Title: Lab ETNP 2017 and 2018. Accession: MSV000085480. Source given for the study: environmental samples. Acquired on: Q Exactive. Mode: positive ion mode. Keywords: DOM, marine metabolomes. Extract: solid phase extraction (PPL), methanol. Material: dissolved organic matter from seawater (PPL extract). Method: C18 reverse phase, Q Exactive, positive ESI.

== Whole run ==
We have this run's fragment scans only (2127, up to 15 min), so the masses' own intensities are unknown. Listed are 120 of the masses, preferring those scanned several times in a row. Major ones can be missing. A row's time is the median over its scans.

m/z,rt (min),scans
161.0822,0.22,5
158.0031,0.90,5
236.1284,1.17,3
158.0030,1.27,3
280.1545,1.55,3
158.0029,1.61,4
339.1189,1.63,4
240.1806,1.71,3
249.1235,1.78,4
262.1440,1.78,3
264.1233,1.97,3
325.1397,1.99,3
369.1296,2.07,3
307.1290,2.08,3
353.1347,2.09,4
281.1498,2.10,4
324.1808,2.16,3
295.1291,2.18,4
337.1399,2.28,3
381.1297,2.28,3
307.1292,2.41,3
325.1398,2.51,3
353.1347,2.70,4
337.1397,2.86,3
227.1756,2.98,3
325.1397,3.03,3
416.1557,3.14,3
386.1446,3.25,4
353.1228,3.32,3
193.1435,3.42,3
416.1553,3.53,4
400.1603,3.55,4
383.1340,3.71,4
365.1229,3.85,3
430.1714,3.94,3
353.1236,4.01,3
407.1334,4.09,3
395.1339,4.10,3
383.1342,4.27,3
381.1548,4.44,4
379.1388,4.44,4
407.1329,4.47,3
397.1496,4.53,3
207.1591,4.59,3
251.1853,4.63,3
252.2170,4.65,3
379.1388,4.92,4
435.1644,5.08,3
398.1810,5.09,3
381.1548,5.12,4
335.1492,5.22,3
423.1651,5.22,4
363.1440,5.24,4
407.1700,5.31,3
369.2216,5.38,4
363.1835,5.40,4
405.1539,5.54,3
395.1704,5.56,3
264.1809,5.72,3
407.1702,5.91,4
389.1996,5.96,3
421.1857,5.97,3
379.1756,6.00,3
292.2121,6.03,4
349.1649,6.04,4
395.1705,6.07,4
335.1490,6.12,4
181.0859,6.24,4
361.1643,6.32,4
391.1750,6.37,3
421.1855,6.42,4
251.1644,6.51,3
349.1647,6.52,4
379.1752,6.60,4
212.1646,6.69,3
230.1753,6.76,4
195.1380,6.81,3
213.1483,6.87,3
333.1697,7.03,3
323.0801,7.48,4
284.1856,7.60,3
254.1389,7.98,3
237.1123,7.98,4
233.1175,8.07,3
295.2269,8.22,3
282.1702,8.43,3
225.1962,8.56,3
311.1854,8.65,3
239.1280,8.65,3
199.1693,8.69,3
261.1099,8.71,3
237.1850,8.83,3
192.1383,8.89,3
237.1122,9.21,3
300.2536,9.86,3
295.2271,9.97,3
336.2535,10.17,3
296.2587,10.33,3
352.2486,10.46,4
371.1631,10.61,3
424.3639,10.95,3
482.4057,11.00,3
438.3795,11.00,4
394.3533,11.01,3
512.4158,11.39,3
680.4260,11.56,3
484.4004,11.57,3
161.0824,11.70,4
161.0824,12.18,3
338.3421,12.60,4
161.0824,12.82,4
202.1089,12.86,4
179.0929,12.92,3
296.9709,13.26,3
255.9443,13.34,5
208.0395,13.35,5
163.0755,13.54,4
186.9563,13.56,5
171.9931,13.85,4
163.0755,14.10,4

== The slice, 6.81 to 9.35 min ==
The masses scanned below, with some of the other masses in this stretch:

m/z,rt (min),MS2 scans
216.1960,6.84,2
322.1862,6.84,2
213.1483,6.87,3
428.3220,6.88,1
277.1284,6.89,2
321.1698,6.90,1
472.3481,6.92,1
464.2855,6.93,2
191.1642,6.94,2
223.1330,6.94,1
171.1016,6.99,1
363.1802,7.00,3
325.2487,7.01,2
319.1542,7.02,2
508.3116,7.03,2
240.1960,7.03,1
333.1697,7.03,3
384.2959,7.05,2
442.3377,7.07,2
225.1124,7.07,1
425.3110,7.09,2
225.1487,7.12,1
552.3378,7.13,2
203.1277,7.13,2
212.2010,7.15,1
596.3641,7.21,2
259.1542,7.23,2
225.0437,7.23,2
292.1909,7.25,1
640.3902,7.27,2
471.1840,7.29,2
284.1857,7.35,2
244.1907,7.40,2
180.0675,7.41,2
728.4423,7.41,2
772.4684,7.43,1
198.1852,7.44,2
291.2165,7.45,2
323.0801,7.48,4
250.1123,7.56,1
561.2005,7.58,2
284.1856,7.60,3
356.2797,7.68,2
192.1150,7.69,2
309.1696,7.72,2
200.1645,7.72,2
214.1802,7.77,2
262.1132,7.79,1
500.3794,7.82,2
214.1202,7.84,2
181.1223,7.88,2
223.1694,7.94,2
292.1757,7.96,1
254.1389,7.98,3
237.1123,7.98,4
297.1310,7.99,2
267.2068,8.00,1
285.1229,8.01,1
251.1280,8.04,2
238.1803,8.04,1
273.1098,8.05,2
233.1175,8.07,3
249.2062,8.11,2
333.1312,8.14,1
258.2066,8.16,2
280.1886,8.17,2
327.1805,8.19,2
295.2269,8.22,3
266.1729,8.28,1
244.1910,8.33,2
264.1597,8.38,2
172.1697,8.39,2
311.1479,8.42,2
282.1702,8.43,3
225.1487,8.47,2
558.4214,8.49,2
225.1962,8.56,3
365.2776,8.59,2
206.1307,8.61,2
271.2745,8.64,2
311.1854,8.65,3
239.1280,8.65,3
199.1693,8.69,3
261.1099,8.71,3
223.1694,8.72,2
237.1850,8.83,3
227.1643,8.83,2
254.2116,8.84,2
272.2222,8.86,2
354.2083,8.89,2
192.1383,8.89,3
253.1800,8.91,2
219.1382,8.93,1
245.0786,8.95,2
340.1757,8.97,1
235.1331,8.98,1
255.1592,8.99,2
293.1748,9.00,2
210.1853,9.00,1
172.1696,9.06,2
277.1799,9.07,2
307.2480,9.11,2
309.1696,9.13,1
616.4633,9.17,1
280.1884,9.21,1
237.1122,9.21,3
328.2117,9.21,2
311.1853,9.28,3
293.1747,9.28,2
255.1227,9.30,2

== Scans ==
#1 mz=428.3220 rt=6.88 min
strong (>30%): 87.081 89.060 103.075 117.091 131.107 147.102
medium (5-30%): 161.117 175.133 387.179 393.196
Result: Likely formula C20H42O8 ([M+NH4]+, ion C20H46NO8+). Estimated probability 0.89.
Fragment ions:
  175.133 = C9H19O3+
  161.117 = C8H17O3+
  147.102 = C7H15O3+
  131.107 = C7H15O2+
  117.091 = C6H13O2+
  103.075 = C5H11O2+
  89.060 = C4H9O2+
  87.081 = C5H11O+

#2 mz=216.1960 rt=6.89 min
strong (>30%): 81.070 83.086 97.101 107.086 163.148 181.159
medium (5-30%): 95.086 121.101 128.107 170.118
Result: Ion formula C12H26NO2+; adduct and structure open. Estimated probability 1.00.
Fragment ions:
  181.159 = C12H21O+ (H2O + NH3 lost)
  163.148 = C12H19+ (2 H2O + NH3 lost)
  128.107 = C7H14NO+ (C5H12O lost)
  121.101 = C9H13+
  107.086 = C8H11+
  97.101 = C7H13+
  95.086 = C7H11+
  83.086 = C6H11+
  81.070 = C6H9+

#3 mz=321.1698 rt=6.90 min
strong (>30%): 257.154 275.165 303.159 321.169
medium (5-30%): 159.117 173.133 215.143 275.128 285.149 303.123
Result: Likely formula C18H24O5 ([M+H]+, ion C18H25O5+). Estimated probability 0.89.
Fragment ions:
  321.169 = C18H25O5+ precursor
  303.159 = C18H23O4+ (H2O lost)
  285.149 = C18H21O3+ (2 H2O lost)
  275.165 = C17H23O3+ (CH2O2 lost)
  275.128 = C16H19O4+ (C2H6O lost)
  257.154 = C17H21O2+ (CH2O2 + H2O lost)
  215.143 = C15H19O+
  173.133 = C13H17+
  159.117 = C12H15+

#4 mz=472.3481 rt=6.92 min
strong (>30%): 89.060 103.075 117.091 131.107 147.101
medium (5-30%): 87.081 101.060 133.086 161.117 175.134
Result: Likely formula C22H46O9 ([M+NH4]+, ion C22H50NO9+). Estimated probability 0.94.
Fragment ions:
  175.134 = C9H19O3+
  161.117 = C8H17O3+
  147.101 = C7H15O3+
  133.086 = C6H13O3+
  131.107 = C7H15O2+
  117.091 = C6H13O2+
  103.075 = C5H11O2+
  101.060 = C5H9O2+
  89.060 = C4H9O2+
  87.081 = C5H11O+

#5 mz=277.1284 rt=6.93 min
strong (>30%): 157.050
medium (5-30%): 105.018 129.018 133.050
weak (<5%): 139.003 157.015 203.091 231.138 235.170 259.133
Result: Level 2: Triethyl citrate | C12H20O7 | [M+H]+ | CCOC(=O)CC(O)(CC(=O)OCC)C(=O)OCC.
Fragment ions:
  203.091 = C9H15O5+ (C3H6O2 lost)
  157.050 = C7H9O4+
  133.050 = C5H9O4+
  129.018 = C5H5O4+
  105.018 = C3H5O4+

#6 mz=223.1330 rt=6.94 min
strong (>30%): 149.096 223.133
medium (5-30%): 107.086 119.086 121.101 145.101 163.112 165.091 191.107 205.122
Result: Ion formula C13H19O3+; adduct and structure open. Estimated probability 1.00.
Fragment ions:
  223.133 = C13H19O3+ precursor
  205.122 = C13H17O2+ (H2O lost)
  191.107 = C12H15O2+ (CH4O lost)
  165.091 = C10H13O2+ (C3H6O lost)
  163.112 = C11H15O+ (C2H4O2 lost)
  149.096 = C10H13O+ (C3H6O2 lost)
  145.101 = C11H13+ (C2H6O3 lost)
  121.101 = C9H13+
  119.086 = C9H11+
  107.086 = C8H11+

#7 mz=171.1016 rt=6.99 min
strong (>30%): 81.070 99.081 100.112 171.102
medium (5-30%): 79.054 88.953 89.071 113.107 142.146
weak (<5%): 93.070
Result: Ion formula C9H15O3+; adduct and structure open. Estimated probability 0.99.
Fragment ions:
  171.102 = C9H15O3+ precursor
  99.081 = C6H11O+ (C3H4O2 lost)
  93.070 = C7H9+ (C2H6O3 lost)
  81.070 = C6H9+ (C3H6O3 lost)
  79.054 = C6H7+ (C3H8O3 lost)

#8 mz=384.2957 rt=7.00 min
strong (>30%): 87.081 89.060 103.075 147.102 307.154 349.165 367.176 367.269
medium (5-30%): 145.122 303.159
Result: Likely formula C18H38O7 ([M+NH4]+, ion C18H42NO7+). Estimated probability 0.98.
Fragment ions:
  367.269 = C18H39O7+ (NH3 lost)
  147.102 = C7H15O3+
  145.122 = C8H17O2+
  103.075 = C5H11O2+
  89.060 = C4H9O2+
  87.081 = C5H11O+

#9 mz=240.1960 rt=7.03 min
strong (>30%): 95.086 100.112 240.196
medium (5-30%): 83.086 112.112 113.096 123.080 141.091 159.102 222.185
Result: Ion formula probably C14H26NO2+. Estimated probability 0.88.
Fragment ions:
  240.196 = C14H26NO2+ precursor
  222.185 = C14H24NO+ (H2O lost)
  141.091 = C8H13O2+ (C6H13N lost)
  123.080 = C8H11O+
  113.096 = C7H13O+
  112.112 = C7H14N+
  100.112 = C6H14N+
  95.086 = C7H11+
  83.086 = C6H11+

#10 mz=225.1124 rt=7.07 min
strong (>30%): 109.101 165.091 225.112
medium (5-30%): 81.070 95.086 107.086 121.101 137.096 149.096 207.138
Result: Ion formula C12H17O4+; adduct and structure open. Estimated probability 1.00.
Fragment ions:
  225.112 = C12H17O4+ precursor
  165.091 = C10H13O2+ (C2H4O2 lost)
  149.096 = C10H13O+ (C2H4O3 lost)
  137.096 = C9H13O+ (C3H4O3 lost)
  121.101 = C9H13+
  109.101 = C8H13+
  107.086 = C8H11+
  95.086 = C7H11+
  81.070 = C6H9+

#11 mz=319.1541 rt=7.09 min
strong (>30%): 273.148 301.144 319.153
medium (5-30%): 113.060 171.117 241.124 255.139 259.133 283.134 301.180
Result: Ion formula C18H23O5+; adduct and structure open. Estimated probability 1.00.
Fragment ions:
  319.153 = C18H23O5+ precursor
  301.144 = C18H21O4+ (H2O lost)
  283.134 = C18H19O3+ (2 H2O lost)
  273.148 = C17H21O3+ (CH2O2 lost)
  259.133 = C16H19O3+ (C2H4O2 lost)
  255.139 = C17H19O2+ (CH2O2 + H2O lost)
  241.124 = C16H17O2+ (C2H6O3 lost)
  171.117 = C13H15+
  113.060 = C6H9O2+

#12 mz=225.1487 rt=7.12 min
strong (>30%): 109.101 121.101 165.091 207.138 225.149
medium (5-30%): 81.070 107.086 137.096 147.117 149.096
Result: Likely formula C13H20O3 ([M+H]+, ion C13H21O3+). Estimated probability 0.88.
Fragment ions:
  225.149 = C13H21O3+ precursor
  207.138 = C13H19O2+ (H2O lost)
  165.091 = C10H13O2+ (C3H8O lost)
  149.096 = C10H13O+ (C3H8O2 lost)
  147.117 = C11H15+ (C2H6O3 lost)
  137.096 = C9H13O+ (C4H8O2 lost)
  121.101 = C9H13+
  109.101 = C8H13+
  107.086 = C8H11+
  81.070 = C6H9+

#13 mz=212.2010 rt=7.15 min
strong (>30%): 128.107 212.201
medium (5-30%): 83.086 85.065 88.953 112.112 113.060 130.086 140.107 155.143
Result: Ion formula C13H26NO+; adduct and structure open. Estimated probability 0.98.
Fragment ions:
  212.201 = C13H26NO+ precursor
  155.143 = C10H19O+ (C3H7N lost)
  140.107 = C8H14NO+ (C5H12 lost)
  128.107 = C7H14NO+ (C6H12 lost)
  112.112 = C7H14N+
  85.065 = C5H9O+
  83.086 = C6H11+

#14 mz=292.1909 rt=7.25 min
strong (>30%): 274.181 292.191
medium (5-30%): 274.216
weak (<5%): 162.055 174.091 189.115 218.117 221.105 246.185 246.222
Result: Likely formula C17H25NO3 ([M+H]+, ion C17H26NO3+). Estimated probability 0.95.
Fragment ions:
  292.191 = C17H26NO3+ precursor
  274.181 = C17H24NO2+ (H2O lost)
  246.185 = C16H24NO+ (CH2O2 lost)
  218.117 = C13H16NO2+ (C4H10O lost)
  174.091 = C11H12NO+
  162.055 = C9H8NO2+
Possible structures for C17H25NO3 [M+H]+ (probability):
  27% CCCCCC=CCCCNc1c(O)cccc1C(=O)O
  3% 3-(decanoylamino)benzoic acid, CCCCCCCCCC(=O)Nc1cccc(C(=O)O)c1
  70% other

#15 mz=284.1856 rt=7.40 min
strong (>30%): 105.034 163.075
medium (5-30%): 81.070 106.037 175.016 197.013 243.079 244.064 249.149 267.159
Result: Likely formula C15H22O4 ([M+NH4]+, ion C15H26NO4+). Some main peaks are unassigned, so the spectrum may be mixed.

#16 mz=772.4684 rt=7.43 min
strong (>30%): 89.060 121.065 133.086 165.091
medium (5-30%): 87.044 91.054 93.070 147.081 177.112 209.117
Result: Likely OCCOCCOCCOCCOCCOCCOCCOCCOCCOCCOCCOCCOCCOCCOCCOc1ccccc1 (C36H66O16, [M+NH4]+). Estimated probability 0.72.
Fragment ions:
  209.117 = C12H17O3+ (*CCOCCOCCOc1ccccc1)
  177.112 = C8H17O4+ (*CCOCCOCCOCCO)
  165.091 = C10H13O2+ (*CCOCCOc1ccccc1)
  147.081 = C10H11O+
  133.086 = C6H13O3+ (*CCOCCOCCO)
  121.065 = C8H9O+ (*CCOc1ccccc1)
  93.070 = C7H9+
  91.054 = C7H7+
  89.060 = C4H9O2+ (*CCOCCO)
  87.044 = C4H7O2+
Possible structures for C36H66O16 [M+NH4]+ (probability):
  72% OCCOCCOCCOCCOCCOCCOCCOCCOCCOCCOCCOCCOCCOCCOCCOc1ccccc1
  28% other

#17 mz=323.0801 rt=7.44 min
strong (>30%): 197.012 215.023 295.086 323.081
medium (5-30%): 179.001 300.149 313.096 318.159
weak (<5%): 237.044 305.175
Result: Likely metal adduct ion. Estimated probability 0.71.

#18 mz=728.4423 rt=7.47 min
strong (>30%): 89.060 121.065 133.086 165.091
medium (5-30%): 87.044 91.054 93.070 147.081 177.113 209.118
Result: [M+NH4]+ of C34H62O15; best candidate, uncertain: OCCOCCOCCOCCOCCOCCOCCOCCOCCOCCOCCOCCOCCOCCOc1ccccc1. Estimated probability 0.64. Likely class: Phenol ethers.
Fragment ions:
  209.118 = C12H17O3+
  177.113 = C8H17O4+
  165.091 = C10H13O2+
  147.081 = C10H11O+
  133.086 = C6H13O3+
  121.065 = C8H9O+
  93.070 = C7H9+
  91.054 = C7H7+
  89.060 = C4H9O2+
  87.044 = C4H7O2+
Possible structures for C34H62O15 [M+NH4]+ (probability):
  64% OCCOCCOCCOCCOCCOCCOCCOCCOCCOCCOCCOCCOCCOCCOc1ccccc1
  36% other

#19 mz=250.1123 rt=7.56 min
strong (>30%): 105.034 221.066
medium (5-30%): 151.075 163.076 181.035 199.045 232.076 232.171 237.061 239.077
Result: No confident formula. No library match.

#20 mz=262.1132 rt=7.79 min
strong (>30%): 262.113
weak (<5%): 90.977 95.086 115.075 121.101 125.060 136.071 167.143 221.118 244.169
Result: Ion formula probably C13H18NaO4+. The selected precursor is its M+1 isotope peak.

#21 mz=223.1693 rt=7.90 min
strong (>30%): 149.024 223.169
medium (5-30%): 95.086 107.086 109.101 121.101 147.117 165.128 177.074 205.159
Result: Ion formula C14H23O2+; adduct and structure open. Estimated probability 1.00.
Fragment ions:
  223.169 = C14H23O2+ precursor
  205.159 = C14H21O+ (H2O lost)
  165.128 = C11H17O+ (C3H6O lost)
  147.117 = C11H15+ (C3H8O2 lost)
  121.101 = C9H13+
  109.101 = C8H13+
  107.086 = C8H11+
  95.086 = C7H11+

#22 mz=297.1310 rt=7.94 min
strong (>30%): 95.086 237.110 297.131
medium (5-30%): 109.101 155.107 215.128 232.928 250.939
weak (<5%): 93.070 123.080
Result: Likely formula C13H22O6 ([M+Na]+, ion C13H22NaO6+). Estimated probability 0.94.
Fragment ions:
  297.131 = C13H22NaO6+ precursor
  237.110 = C11H18NaO4+ (C2H4O2 lost)
  215.128 = C11H19O4+ (C2H3NaO2 lost)
  155.107 = C9H15O2+
  123.080 = C8H11O+
  109.101 = C8H13+
  95.086 = C7H11+
  93.070 = C7H9+
Possible structures for C13H22O6 [M+Na]+ (probability):
  14% 2,2-bis(acetyloxymethyl)pentyl acetate, CCCC(COC(C)=O)(COC(C)=O)COC(C)=O
  6% 4,7-diacetyloxyheptyl acetate, CC(=O)OCCCC(CCCOC(C)=O)OC(C)=O
  6% (3,5-diacetyloxy-2,4-dimethylpentyl) acetate, CC(=O)OCC(C)C(OC(C)=O)C(C)COC(C)=O
  6% CCCCC(OC(C)=O)C(COC(C)=O)OC(C)=O (in silico)
  68% other

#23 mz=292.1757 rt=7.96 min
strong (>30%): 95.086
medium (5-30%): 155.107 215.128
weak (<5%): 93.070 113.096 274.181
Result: Comes out with scan 22, and the two masses fit one molecule, C13H22O6, as [M+Na]+ there and [M+NH4]+ here. So this ion is probably C13H26NO6+.
Fragment ions:
  215.128 = C11H19O4+ (C2H7NO2 lost)
  155.107 = C9H15O2+
  95.086 = C7H11+

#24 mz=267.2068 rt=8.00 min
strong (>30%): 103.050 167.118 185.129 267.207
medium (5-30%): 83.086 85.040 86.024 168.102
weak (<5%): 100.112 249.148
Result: Likely formula C15H26N2O2 ([M+H]+, ion C15H27N2O2+). Estimated probability 0.95.
Fragment ions:
  267.207 = C15H27N2O2+ precursor
  185.129 = C9H17N2O2+ (C6H10 lost)
  168.102 = C9H14NO2+ (C6H13N lost)
  167.118 = C9H15N2O+
  103.050 = C3H7N2O2+
  100.112 = C6H14N+
  86.024 = C3H4NO2+
  85.040 = C3H5N2O+
  83.086 = C6H11+

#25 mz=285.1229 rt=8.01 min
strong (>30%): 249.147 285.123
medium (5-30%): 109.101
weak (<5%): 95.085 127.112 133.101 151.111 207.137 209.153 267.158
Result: Likely formula C13H23ClO3 ([M+Na]+, ion C13H23ClNaO3+). Estimated probability 0.94.
Fragment ions:
  285.123 = C13H23ClNaO3+ precursor
  249.147 = C13H22NaO3+ (HCl lost)
  109.101 = C8H13+

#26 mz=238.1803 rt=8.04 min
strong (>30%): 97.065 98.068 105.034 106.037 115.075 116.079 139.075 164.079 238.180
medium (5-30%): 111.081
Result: Ion formula probably C14H24NO2+. Estimated probability 0.83.
Fragment ions:
  238.180 = C14H24NO2+ precursor
  139.075 = C8H11O2+ (C6H13N lost)
  115.075 = C6H11O2+
  111.081 = C7H11O+
  105.034 = C7H5O+
  97.065 = C6H9O+

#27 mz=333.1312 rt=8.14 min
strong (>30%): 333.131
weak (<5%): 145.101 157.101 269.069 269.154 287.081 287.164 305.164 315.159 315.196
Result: Ion formula probably C16H22NaO6+.

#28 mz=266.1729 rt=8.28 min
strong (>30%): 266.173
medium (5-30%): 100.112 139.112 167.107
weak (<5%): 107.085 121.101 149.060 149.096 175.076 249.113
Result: Ion formula C13H25NNaO3+; adduct and structure open. Another ion of the same compound would help confirm this. Estimated probability 0.97.
Fragment ions:
  266.173 = C13H25NNaO3+ precursor
  167.107 = C10H15O2+
  149.096 = C10H13O+
  139.112 = C9H15O+
  121.101 = C9H13+
  107.085 = C8H11+
  100.112 = C6H14N+

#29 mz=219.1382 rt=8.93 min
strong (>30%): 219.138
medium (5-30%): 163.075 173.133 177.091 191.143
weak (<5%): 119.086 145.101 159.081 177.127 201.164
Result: Ion formula C14H19O2+; adduct and structure open. Estimated probability 0.99.
Fragment ions:
  219.138 = C14H19O2+ precursor
  191.143 = C13H19O+ (CO lost)
  177.127 = C12H17O+ (C2H2O lost)
  177.091 = C11H13O2+ (C3H6 lost)
  173.133 = C13H17+ (CH2O2 lost)
  163.075 = C10H11O2+ (C4H8 lost)
  159.081 = C11H11O+ (C3H8O lost)
  145.101 = C11H13+ (C3H6O2 lost)
  119.086 = C9H11+

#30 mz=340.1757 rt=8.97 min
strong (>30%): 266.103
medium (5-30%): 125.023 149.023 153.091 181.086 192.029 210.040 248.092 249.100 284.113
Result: Likely formula C17H25NO6 ([M+H]+, ion C17H26NO6+). Estimated probability 0.95.
Fragment ions:
  284.113 = C13H18NO6+ (C4H8 lost)
  266.103 = C13H16NO5+ (C4H10O lost)
  210.040 = C9H8NO5+
  181.086 = C10H13O3+
  153.091 = C9H13O2+
  149.023 = C8H5O3+
  125.023 = C6H5O3+

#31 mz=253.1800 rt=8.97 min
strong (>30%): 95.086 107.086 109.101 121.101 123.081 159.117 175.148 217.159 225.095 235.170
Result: Likely formula C15H24O3 ([M+H]+, ion C15H25O3+). Estimated probability 0.72.
Fragment ions:
  235.170 = C15H23O2+ (H2O lost)
  217.159 = C15H21O+ (2 H2O lost)
  175.148 = C13H19+ (C2H6O3 lost)
  159.117 = C12H15+
  123.081 = C8H11O+
  121.101 = C9H13+
  109.101 = C8H13+
  107.086 = C8H11+
  95.086 = C7H11+

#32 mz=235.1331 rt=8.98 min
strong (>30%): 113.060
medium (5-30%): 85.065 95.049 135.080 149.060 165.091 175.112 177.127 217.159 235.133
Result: Ion formula C14H19O3+; adduct and structure open. Estimated probability 1.00.
Fragment ions:
  235.133 = C14H19O3+ precursor
  177.127 = C12H17O+ (C2H2O2 lost)
  175.112 = C12H15O+ (C2H4O2 lost)
  165.091 = C10H13O2+ (C4H6O lost)
  149.060 = C9H9O2+ (C5H10O lost)
  135.080 = C9H11O+
  113.060 = C6H9O2+
  95.049 = C6H7O+
  85.065 = C5H9O+

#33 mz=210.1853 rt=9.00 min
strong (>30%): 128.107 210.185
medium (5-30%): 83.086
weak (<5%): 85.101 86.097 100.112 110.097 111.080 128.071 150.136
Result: Ion formula C13H24NO+; adduct and structure open. Estimated probability 1.00.
Fragment ions:
  210.185 = C13H24NO+ precursor
  128.107 = C7H14NO+ (C6H10 lost)
  111.080 = C7H11O+ (C6H13N lost)
  100.112 = C6H14N+
  83.086 = C6H11+

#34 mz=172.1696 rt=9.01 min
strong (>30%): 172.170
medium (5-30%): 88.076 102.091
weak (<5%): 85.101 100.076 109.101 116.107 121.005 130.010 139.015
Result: Likely formula C10H21NO ([M+H]+, ion C10H22NO+). Estimated probability 0.99.
Fragment ions:
  172.170 = C10H22NO+ precursor
  116.107 = C6H14NO+ (C4H8 lost)
  109.101 = C8H13+
  102.091 = C5H12NO+ (C5H10 lost)
  100.076 = C5H10NO+ (C5H12 lost)
  88.076 = C4H10NO+ (C6H12 lost)
  85.101 = C6H13+ (C4H9NO lost)
Possible structures for C10H21NO [M+H]+ (probability):
  20% Decanamide, CCCCCCCCCC(N)=O
  80% other

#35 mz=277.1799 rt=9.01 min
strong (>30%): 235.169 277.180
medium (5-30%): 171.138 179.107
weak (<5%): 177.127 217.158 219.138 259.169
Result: Ion formula C17H25O3+; adduct and structure open. Estimated probability 0.99.
Fragment ions:
  277.180 = C17H25O3+ precursor
  235.169 = C15H23O2+ (C2H2O lost)
  179.107 = C11H15O2+ (C6H10O lost)
  171.138 = C10H19O2+

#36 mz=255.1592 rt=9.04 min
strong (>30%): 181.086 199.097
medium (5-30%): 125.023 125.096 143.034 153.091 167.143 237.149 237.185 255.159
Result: Ion formula C14H23O4+; adduct and structure open. Estimated probability 0.99.
Fragment ions:
  255.159 = C14H23O4+ precursor
  237.149 = C14H21O3+ (H2O lost)
  199.097 = C10H15O4+ (C4H8 lost)
  181.086 = C10H13O3+ (C4H10O lost)
  167.143 = C11H19O+ (C3H4O3 lost)
  153.091 = C9H13O2+
  143.034 = C6H7O4+
  125.096 = C8H13O+
  125.023 = C6H5O3+

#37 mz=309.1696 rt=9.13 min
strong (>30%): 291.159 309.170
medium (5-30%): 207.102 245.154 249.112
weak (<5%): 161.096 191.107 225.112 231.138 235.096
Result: Likely formula C17H24O5 ([M+H]+, ion C17H25O5+). Estimated probability 0.99.
Fragment ions:
  309.170 = C17H25O5+ precursor
  291.159 = C17H23O4+ (H2O lost)
  249.112 = C14H17O4+ (C3H8O lost)
  245.154 = C16H21O2+ (CH2O2 + H2O lost)
  235.096 = C13H15O4+ (C4H10O lost)
  231.138 = C15H19O2+ (C2H6O3 lost)
  225.112 = C12H17O4+ (C5H8O lost)
  207.102 = C12H15O3+
  191.107 = C12H15O2+
  161.096 = C11H13O+

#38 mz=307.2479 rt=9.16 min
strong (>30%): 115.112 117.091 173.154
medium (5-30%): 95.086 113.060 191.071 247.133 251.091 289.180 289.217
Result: Likely formula C16H34O5 ([M+H]+, ion C16H35O5+). Estimated probability 0.90.
Fragment ions:
  173.154 = C10H21O2+
  117.091 = C6H13O2+
  115.112 = C7H15O+
  113.060 = C6H9O2+
  95.086 = C7H11+
Possible structures for C16H34O5 [M+H]+ (probability):
  9% CCCCOCC(C)OCC(C)OCC(C)OCC(C)O
  4% 2-[2-[2-(2-butoxypropoxy)propoxy]propoxy]propan-1-ol, CCCCOC(C)COC(C)COC(C)COC(C)CO
  87% other

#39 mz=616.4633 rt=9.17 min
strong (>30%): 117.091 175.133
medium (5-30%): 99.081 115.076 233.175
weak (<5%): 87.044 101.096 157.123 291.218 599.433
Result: [M+NH4]+ of C30H62O11: PPG (10), CC(O)COC(C)COC(C)COC(C)COC(C)COC(C)COC(C)COC(C)COC(C)COC(C)CO, or an isomer much like it. Estimated probability 0.95.
Fragment ions:
  233.175 = C12H25O4+
  175.133 = C9H19O3+
  117.091 = C6H13O2+
  115.076 = C6H11O2+
  101.096 = C6H13O+
  99.081 = C6H11O+
Possible structures for C30H62O11 [M+NH4]+ (probability):
  48% PPG (10), CC(O)COC(C)COC(C)COC(C)COC(C)COC(C)COC(C)COC(C)COC(C)COC(C)CO
  10% CC(O)COC(C)COC(C)COC(C)COC(C)COCC(C)OCC(C)OCC(C)OCC(C)OCC(C)O
  42% other

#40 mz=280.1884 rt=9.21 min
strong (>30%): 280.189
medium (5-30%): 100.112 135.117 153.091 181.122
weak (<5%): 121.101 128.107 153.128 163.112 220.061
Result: Ion formula C14H27NNaO3+; adduct and structure open. Another ion of the same compound would help confirm this. Estimated probability 0.96.
Fragment ions:
  280.189 = C14H27NNaO3+ precursor
  181.122 = C11H17O2+
  163.112 = C11H15O+
  153.128 = C10H17O+
  153.091 = C9H13O2+
  135.117 = C10H15+
  128.107 = C7H14NO+
  121.101 = C9H13+
  100.112 = C6H14N+

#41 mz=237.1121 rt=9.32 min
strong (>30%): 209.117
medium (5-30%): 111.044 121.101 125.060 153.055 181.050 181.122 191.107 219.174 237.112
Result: Ion formula C13H17O4+; adduct and structure open. Estimated probability 0.99.
Fragment ions:
  237.112 = C13H17O4+ precursor
  209.117 = C12H17O3+ (CO lost)
  191.107 = C12H15O2+ (CH2O2 lost)
  181.122 = C11H17O2+ (C2O2 lost)
  181.050 = C9H9O4+ (C4H8 lost)
  153.055 = C8H9O3+ (C5H8O lost)
  125.060 = C7H9O2+
  121.101 = C9H13+
  111.044 = C6H7O2+

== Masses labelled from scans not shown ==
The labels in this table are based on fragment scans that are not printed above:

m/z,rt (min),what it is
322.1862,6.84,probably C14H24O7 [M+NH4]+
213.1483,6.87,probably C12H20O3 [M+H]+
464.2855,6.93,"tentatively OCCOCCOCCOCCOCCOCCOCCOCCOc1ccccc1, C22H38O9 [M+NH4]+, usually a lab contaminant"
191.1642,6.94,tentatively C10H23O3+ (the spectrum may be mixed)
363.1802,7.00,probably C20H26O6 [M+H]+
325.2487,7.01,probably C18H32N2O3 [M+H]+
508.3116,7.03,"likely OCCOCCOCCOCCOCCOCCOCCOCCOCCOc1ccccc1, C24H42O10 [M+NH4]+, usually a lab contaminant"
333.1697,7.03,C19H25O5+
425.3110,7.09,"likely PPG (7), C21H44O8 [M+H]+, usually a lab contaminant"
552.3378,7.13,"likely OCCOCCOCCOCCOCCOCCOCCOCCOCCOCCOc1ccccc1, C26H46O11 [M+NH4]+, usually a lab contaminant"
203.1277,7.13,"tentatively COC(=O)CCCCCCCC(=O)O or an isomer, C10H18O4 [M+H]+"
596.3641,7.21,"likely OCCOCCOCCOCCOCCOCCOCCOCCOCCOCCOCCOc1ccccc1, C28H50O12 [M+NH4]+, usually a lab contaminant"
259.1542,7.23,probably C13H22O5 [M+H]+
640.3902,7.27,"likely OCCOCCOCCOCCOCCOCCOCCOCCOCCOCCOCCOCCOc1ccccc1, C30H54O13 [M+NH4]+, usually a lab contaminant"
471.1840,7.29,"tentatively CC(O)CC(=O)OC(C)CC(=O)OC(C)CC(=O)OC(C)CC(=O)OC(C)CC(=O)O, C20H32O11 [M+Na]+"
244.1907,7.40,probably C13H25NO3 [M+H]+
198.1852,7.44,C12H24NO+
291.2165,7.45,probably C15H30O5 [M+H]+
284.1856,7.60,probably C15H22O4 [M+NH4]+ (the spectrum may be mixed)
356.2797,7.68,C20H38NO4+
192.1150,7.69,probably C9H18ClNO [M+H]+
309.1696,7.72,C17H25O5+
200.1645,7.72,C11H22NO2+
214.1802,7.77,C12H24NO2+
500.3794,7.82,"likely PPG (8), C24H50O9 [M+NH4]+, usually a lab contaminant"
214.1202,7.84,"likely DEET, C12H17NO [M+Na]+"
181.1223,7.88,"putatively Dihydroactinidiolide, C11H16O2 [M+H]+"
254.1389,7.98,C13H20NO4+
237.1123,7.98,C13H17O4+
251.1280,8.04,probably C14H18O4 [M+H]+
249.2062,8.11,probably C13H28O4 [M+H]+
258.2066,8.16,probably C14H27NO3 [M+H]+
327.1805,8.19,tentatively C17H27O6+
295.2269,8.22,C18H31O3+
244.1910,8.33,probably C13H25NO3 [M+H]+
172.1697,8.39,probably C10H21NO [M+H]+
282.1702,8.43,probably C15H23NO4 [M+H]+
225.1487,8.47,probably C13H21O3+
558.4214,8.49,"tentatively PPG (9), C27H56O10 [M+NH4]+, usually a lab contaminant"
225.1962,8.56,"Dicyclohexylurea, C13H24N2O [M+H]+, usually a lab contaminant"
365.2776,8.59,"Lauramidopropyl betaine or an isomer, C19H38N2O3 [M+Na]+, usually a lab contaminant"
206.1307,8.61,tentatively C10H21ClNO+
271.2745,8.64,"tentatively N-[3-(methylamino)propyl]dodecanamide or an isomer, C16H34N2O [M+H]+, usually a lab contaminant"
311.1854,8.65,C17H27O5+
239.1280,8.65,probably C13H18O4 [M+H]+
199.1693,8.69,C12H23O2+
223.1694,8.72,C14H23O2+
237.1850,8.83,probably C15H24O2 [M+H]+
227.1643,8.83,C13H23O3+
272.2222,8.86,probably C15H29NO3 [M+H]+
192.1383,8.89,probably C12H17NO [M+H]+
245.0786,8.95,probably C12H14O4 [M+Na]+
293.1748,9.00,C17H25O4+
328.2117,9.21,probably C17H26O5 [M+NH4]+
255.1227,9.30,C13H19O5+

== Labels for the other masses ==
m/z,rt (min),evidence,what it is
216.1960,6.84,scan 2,C12H26NO2+
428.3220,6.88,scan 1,probably C20H42O8 [M+NH4]+
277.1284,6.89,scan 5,"putatively Triethyl citrate, C12H20O7 [M+H]+, usually a lab contaminant"
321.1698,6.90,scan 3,probably C18H24O5 [M+H]+
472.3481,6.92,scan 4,probably C22H46O9 [M+NH4]+
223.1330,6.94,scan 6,C13H19O3+
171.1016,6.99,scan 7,C9H15O3+
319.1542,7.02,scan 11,C18H23O5+
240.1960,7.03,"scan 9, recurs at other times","tentatively C14H26NO2+ (perhaps background, or a peak's tail)"
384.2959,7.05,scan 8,probably C18H38O7 [M+NH4]+
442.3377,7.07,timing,"probably [M+NH4]+ of the molecule that gives 425.3110 (likely PPG (7)), usually a lab contaminant"
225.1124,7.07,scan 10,C12H17O4+
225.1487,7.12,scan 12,probably C13H20O3 [M+H]+
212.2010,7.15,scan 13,C13H26NO+
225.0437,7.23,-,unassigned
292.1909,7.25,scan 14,probably C17H25NO3 [M+H]+
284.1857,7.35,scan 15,probably C15H22O4 [M+NH4]+ (the spectrum may be mixed)
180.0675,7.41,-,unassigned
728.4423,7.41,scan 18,"tentatively OCCOCCOCCOCCOCCOCCOCCOCCOCCOCCOCCOCCOCCOCCOc1ccccc1, C34H62O15 [M+NH4]+, usually a lab contaminant"
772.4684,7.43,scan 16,"likely OCCOCCOCCOCCOCCOCCOCCOCCOCCOCCOCCOCCOCCOCCOCCOc1ccccc1, C36H66O16 [M+NH4]+, usually a lab contaminant"
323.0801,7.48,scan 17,probably a metal adduct ion
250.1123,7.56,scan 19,unassigned
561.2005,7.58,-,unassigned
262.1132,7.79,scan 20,perhaps an isotope peak of C13H18NaO4+
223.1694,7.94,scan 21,C14H23O2+
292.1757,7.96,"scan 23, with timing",probably [M+NH4]+ of the molecule that gives 297.1310 (C13H22O6)
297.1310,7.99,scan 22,probably C13H22O6 [M+Na]+
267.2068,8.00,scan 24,probably C15H26N2O2 [M+H]+
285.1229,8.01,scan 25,probably C13H23ClO3 [M+Na]+
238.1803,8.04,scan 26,tentatively C14H24NO2+
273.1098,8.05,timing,probably [M+Na]+ of the molecule that gives 251.1280 (C14H18O4)
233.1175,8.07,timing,probably [M+H-H2O]+ of the molecule that gives 251.1280 (C14H18O4)
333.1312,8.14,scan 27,tentatively C16H22NaO6+
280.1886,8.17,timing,probably [M+Na]+ of the molecule that gives 258.2066 (C14H27NO3)
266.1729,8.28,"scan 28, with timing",probably [M+Na]+ of the molecule that gives 244.1910 (C13H25NO3)
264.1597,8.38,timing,probably [M+H-H2O]+ of the molecule that gives 282.1702 (C15H23NO4)
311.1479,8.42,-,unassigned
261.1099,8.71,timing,probably [M+Na]+ of the molecule that gives 239.1280 (C13H18O4)
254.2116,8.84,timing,probably [M+NH4]+ of the molecule that gives 237.1850 (C15H24O2)
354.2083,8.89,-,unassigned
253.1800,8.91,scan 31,probably C15H24O3 [M+H]+
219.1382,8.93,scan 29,C14H19O2+
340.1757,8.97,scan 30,probably C17H25NO6 [M+H]+
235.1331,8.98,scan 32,C14H19O3+
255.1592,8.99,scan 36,C14H23O4+
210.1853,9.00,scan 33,C13H24NO+
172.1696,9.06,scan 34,probably C10H21NO [M+H]+
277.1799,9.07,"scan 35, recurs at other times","C17H25O3+ (perhaps background, or a peak's tail)"
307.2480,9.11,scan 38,probably C16H34O5 [M+H]+
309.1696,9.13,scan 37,probably C17H24O5 [M+H]+
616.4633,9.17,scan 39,"PPG (10) or an isomer, C30H62O11 [M+NH4]+, usually a lab contaminant"
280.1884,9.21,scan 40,probably C14H27NNaO3+
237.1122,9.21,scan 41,C13H17O4+
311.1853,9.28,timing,probably [M+H]+ of the molecule that gives 328.2117 (C17H26O5)
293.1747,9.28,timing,probably [M+H-H2O]+ of the molecule that gives 328.2117 (C17H26O5)

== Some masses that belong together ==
- At 7.09 min, 2 masses probably come from one molecule, likely PPG (7) (C21H44O8), usually a lab contaminant: 425.3110 [M+H]+ and 442.3377 [M+NH4]+.
- At 7.99 min, 2 masses probably come from one molecule, C13H22O6: 297.1310 [M+Na]+ and 292.1757 [M+NH4]+.
- At 8.04 min, 3 masses probably come from one molecule, C14H18O4: 251.1280 [M+H]+, 273.1098 [M+Na]+ and 233.1175 [M+H-H2O]+.
- At 8.16 min, 2 masses probably come from one molecule, C14H27NO3: 258.2066 [M+H]+ and 280.1886 [M+Na]+.
- At 8.33 min, 2 masses probably come from one molecule, C13H25NO3: 244.1910 [M+H]+ and 266.1729 [M+Na]+.
- At 8.43 min, 2 masses probably come from one molecule, C15H23NO4: 282.1702 [M+H]+ and 264.1597 [M+H-H2O]+.
- At 8.65 min, 2 masses probably come from one molecule, C13H18O4: 239.1280 [M+H]+ and 261.1099 [M+Na]+.
- At 8.83 min, 2 masses probably come from one molecule, C15H24O2: 237.1850 [M+H]+ and 254.2116 [M+NH4]+.
- At 9.21 min, 3 masses probably come from one molecule, C17H26O5: 328.2117 [M+NH4]+, 311.1853 [M+H]+ and 293.1747 [M+H-H2O]+.